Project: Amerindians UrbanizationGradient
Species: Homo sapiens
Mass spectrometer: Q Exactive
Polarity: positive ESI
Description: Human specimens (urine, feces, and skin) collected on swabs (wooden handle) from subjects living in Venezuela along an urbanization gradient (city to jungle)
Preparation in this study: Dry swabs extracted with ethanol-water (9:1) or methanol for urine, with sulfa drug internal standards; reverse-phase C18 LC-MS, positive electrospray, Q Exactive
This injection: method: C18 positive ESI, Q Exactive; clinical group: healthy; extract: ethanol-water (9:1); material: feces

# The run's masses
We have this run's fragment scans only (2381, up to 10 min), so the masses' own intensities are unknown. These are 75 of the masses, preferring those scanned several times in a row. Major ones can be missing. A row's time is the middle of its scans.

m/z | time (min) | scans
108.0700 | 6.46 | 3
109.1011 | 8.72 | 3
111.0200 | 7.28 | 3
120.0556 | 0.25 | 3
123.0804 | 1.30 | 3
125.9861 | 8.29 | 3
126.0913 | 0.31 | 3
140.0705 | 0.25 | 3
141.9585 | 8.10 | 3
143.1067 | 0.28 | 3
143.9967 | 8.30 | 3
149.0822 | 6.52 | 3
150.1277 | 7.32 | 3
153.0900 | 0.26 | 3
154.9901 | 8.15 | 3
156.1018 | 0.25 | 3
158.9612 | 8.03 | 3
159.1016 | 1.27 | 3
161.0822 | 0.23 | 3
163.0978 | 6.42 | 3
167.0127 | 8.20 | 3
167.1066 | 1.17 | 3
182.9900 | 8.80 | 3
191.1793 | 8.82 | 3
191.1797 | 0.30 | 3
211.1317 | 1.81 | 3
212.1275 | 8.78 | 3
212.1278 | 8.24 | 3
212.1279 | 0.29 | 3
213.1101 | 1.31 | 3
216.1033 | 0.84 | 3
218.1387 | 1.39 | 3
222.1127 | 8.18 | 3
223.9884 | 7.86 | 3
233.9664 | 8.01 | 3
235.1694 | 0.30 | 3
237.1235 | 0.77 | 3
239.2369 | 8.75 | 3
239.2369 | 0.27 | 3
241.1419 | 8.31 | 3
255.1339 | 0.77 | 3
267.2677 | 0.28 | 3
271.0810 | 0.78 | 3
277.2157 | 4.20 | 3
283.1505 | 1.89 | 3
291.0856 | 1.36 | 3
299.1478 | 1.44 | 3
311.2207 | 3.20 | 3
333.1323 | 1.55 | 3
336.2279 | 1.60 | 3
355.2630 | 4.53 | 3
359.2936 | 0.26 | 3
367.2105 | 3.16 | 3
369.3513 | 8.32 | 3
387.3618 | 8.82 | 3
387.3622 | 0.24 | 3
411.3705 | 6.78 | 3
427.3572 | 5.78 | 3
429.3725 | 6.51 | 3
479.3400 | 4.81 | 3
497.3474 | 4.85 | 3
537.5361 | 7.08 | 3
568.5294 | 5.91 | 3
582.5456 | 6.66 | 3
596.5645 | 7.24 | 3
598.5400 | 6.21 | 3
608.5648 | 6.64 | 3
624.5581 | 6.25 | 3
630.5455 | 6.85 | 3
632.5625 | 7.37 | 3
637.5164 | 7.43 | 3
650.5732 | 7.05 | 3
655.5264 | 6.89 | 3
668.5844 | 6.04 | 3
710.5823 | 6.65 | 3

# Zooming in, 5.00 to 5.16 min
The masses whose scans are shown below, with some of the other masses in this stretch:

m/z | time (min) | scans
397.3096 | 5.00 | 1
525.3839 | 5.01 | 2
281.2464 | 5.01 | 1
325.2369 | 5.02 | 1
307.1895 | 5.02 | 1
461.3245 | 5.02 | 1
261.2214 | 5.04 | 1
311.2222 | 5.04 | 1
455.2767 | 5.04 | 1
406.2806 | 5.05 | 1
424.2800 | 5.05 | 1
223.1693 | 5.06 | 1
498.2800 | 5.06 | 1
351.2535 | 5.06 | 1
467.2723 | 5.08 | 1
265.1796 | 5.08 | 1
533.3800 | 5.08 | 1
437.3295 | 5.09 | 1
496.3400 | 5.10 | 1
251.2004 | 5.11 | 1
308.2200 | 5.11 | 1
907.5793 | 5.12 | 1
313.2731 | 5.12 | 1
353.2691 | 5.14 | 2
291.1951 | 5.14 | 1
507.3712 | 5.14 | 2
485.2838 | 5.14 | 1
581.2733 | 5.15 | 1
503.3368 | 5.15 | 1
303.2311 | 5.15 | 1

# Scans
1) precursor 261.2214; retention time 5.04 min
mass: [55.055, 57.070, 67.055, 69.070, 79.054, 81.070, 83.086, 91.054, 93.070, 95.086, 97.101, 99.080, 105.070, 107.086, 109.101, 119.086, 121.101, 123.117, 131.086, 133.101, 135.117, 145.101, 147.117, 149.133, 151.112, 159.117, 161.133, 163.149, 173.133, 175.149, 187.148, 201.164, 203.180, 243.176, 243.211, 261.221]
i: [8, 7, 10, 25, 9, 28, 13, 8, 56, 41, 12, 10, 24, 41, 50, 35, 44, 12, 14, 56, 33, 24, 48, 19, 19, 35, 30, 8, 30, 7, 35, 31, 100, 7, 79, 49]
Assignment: Peaks explained: 243.211 C18H27+, 203.180 C15H23+, 93.070 C7H9+. The ion is C18H29O+. Estimated probability 1.00.

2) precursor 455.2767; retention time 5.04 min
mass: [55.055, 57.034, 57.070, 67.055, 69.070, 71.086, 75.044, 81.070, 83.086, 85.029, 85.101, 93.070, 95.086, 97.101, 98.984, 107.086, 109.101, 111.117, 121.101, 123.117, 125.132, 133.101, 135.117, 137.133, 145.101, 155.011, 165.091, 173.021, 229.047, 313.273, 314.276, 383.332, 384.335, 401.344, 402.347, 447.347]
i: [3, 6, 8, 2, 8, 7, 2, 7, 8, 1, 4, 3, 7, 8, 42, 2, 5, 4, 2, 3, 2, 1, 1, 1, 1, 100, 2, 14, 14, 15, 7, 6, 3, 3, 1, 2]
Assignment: Peaks explained: 313.273 C19H37O3+, 155.011 C3H8O5P+, 98.984 H4O4P+. Ion C21H44O8P+, likely [M+H]+ of C21H43O8P; structure open. Estimated probability 0.95. Likely class: Glycerophospholipids.

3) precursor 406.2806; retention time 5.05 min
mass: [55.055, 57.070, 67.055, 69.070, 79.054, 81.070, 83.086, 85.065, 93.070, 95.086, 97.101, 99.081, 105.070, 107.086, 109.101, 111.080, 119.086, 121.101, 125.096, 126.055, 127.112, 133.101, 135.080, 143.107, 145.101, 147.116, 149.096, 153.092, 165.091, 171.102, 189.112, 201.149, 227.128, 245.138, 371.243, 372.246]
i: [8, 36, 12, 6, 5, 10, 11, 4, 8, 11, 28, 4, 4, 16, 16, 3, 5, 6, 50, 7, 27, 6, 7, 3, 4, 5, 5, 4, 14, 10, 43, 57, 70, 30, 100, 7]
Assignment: Precursor loses H2O + NH3 to 371.243. Fragment formulas: 371.243 C20H35O6+, 201.149 C11H21O3+, 189.112 C9H17O4+, 125.096 C8H13O+. Ion formula probably C20H40NO7+.

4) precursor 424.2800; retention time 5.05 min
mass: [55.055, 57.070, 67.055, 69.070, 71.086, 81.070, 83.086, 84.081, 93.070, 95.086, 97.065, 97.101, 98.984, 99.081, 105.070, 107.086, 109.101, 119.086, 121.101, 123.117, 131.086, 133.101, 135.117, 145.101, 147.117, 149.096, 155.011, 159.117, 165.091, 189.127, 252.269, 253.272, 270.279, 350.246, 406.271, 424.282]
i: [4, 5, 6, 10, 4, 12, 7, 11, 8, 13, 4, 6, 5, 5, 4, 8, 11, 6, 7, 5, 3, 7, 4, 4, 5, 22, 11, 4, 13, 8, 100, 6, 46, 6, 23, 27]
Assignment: Precursor loses H2O to 406.271. Peaks explained: 406.271 C20H41NO5P+, 270.279 C17H36NO+, 252.269 C17H34N+, 165.091 C10H13O2+, 149.096 C10H13O+, 95.086 C7H11+. Likely the lipid LPE O-15:1 (C20H42NO6P, [M+H]+). Estimated probability 0.71.

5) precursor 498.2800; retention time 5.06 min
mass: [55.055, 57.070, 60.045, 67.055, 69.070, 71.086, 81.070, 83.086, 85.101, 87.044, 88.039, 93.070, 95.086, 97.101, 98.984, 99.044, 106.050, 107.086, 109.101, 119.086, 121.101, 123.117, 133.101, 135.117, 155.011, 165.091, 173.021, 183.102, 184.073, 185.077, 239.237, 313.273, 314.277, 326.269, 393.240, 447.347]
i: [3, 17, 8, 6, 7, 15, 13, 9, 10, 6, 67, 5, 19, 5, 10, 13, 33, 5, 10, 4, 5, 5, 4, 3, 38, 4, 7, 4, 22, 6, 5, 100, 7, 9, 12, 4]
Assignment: Likely the lipid LPS 16:0 (C22H44NO9P, [M+H]+). This scan alone may not settle the call. Estimated probability 0.75.

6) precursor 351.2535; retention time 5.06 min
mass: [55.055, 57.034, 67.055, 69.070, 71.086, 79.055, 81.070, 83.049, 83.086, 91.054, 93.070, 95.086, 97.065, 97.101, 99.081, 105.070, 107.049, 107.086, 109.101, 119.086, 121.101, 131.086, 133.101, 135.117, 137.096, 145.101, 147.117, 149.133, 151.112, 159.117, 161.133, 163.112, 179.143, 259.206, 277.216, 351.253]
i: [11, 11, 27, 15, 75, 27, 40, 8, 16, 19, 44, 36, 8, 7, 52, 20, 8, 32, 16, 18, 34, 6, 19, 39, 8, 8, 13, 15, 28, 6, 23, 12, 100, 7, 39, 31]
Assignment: Assigned ions: 179.143 C12H19O+, 99.081 C6H11O+, 93.070 C7H9+, 71.086 C5H11+. The ion is C21H35O4+. Estimated probability 1.00.

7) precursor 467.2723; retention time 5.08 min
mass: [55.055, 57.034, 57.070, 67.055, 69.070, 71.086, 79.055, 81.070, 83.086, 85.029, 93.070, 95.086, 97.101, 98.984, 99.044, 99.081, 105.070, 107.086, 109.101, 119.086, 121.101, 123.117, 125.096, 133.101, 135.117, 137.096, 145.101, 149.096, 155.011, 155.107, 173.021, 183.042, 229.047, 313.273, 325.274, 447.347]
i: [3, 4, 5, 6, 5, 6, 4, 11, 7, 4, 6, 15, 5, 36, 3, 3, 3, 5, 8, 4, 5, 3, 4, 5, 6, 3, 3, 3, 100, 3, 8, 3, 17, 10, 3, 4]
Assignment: By mass alone: 109.101 C8H13+, 95.086 C7H11+, 83.086 C6H11+, 81.070 C6H9+, 67.055 C5H7+.

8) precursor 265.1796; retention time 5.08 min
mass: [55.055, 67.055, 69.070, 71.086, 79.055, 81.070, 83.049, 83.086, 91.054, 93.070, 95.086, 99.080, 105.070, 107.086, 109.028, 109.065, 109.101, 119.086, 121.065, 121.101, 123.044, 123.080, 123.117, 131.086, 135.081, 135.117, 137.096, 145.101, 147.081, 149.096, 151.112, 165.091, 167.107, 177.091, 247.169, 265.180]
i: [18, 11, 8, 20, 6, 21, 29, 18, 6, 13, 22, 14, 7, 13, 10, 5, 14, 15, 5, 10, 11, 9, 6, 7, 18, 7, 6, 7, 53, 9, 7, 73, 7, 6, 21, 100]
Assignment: Assigned product ions: 165.091 C10H13O2+, 147.081 C10H11O+, 83.049 C5H7O+. The ion is C16H25O3+. Estimated probability 0.99.

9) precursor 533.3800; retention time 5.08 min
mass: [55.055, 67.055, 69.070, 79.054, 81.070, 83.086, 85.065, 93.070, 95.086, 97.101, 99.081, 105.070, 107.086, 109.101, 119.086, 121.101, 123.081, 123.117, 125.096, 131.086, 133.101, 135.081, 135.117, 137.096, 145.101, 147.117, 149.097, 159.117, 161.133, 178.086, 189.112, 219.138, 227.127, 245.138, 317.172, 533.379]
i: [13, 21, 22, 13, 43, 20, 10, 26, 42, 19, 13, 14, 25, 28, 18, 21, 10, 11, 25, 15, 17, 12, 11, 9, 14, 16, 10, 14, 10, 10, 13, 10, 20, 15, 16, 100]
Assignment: By mass alone: 109.101 C8H13+, 107.086 C8H11+, 95.086 C7H11+, 93.070 C7H9+, 81.070 C6H9+. Candidate ion formulas, none certain: C27H53N2O8+ 0.19.

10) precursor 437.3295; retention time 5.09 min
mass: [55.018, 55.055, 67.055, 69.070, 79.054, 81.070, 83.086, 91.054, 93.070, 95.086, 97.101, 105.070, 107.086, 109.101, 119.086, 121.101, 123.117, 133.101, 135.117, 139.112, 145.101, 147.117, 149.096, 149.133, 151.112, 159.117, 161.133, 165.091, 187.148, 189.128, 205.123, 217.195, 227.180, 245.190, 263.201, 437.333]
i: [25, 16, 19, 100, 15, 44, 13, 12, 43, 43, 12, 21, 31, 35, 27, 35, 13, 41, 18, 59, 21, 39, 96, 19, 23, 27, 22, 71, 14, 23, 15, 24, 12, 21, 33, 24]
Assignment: By mass alone: 147.117 C11H15+, 95.086 C7H11+, 93.070 C7H9+, 81.070 C6H9+, 69.070 C5H9+. Candidate ion formulas, none certain: C23H49O5S+ 0.09.

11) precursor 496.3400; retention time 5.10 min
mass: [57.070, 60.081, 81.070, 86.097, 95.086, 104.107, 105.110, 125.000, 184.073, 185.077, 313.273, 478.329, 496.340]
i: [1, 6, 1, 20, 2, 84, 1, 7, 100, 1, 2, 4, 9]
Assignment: Assigned product ions: 184.073 C5H15NO4P+, 104.107 C5H14NO+. LPC 16:0, C24H50NO7P, [M+H]+; lysophosphatidylcholine by its class-specific fragments.

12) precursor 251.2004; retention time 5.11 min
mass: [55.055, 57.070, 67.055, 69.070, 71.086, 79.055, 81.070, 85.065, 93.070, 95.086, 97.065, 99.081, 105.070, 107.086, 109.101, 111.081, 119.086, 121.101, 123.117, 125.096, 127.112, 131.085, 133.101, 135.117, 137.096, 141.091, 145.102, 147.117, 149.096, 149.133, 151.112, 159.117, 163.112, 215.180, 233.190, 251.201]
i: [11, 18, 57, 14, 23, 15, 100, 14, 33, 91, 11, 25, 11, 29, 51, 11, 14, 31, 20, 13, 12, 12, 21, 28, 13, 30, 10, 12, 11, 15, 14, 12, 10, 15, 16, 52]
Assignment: Assigned product ions: 109.101 C8H13+, 95.086 C7H11+, 81.070 C6H9+, 67.055 C5H7+. The ion is C16H27O2+. Estimated probability 1.00.

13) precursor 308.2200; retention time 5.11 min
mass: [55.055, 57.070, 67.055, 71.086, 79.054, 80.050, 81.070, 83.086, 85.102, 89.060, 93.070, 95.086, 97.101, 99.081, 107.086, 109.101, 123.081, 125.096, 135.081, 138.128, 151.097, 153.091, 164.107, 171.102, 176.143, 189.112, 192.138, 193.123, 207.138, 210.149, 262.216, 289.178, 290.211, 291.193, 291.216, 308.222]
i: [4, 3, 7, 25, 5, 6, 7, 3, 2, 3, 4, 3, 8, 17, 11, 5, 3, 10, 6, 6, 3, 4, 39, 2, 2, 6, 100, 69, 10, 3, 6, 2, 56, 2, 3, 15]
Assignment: Peaks explained: 290.211 C18H28NO2+, 193.123 C12H17O2+, 192.138 C12H18NO+, 164.107 C10H14NO+, 99.081 C6H11O+, 71.086 C5H11+. The ion is C18H30NO3+. Estimated probability 0.99.

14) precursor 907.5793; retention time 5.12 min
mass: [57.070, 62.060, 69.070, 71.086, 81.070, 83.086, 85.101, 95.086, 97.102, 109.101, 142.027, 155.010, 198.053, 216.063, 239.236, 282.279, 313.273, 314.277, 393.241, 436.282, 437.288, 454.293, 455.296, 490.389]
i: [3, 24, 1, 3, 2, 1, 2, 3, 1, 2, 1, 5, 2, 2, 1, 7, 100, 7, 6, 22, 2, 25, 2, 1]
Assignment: Assigned product ions: 313.273 C19H37O3+, 282.279 C18H36NO+, 155.010 C3H8O5P+, 62.060 C2H8NO+. The ion is C42H89N2O14P2+. Estimated probability 0.99.

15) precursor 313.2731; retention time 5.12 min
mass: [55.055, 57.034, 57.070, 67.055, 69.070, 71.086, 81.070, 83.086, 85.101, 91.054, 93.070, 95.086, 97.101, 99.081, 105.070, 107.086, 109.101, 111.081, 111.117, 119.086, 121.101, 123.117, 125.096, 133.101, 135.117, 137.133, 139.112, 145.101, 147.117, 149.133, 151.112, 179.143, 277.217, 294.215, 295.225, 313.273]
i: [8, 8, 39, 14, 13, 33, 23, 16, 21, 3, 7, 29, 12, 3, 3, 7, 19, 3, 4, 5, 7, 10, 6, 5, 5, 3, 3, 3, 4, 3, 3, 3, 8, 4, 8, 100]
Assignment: Fragments: 95.086 C7H11+, 81.070 C6H9+, 71.086 C5H11+, 57.070 C4H9+. The ion is C19H37O3+. Estimated probability 1.00. Likely class: Glycerolipids.

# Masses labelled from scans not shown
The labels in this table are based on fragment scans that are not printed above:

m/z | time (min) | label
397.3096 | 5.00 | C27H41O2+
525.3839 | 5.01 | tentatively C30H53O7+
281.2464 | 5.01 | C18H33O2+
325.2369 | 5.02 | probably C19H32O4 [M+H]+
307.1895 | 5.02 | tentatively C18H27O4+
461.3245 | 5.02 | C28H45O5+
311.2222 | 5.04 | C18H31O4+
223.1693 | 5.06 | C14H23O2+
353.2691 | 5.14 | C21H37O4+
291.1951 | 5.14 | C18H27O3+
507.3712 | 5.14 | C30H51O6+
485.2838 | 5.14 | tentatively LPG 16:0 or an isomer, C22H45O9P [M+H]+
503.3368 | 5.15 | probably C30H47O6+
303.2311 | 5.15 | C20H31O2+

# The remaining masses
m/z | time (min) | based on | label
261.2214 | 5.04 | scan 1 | C18H29O+
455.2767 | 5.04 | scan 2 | probably C21H43O8P [M+H]+
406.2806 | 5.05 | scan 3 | tentatively C20H40NO7+
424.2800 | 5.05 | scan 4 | likely LPE O-15:1, C20H42NO6P [M+H]+
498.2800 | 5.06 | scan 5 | likely LPS 16:0, C22H44NO9P [M+H]+
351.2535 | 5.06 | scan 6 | C21H35O4+
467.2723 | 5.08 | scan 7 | no label
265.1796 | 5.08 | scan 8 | C16H25O3+
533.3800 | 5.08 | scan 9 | no label
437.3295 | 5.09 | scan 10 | no label
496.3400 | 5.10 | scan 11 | LPC 16:0, C24H50NO7P [M+H]+
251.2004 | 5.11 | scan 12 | C16H27O2+
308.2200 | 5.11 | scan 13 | C18H30NO3+
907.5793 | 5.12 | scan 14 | C42H89N2O14P2+
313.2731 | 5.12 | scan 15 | C19H37O3+
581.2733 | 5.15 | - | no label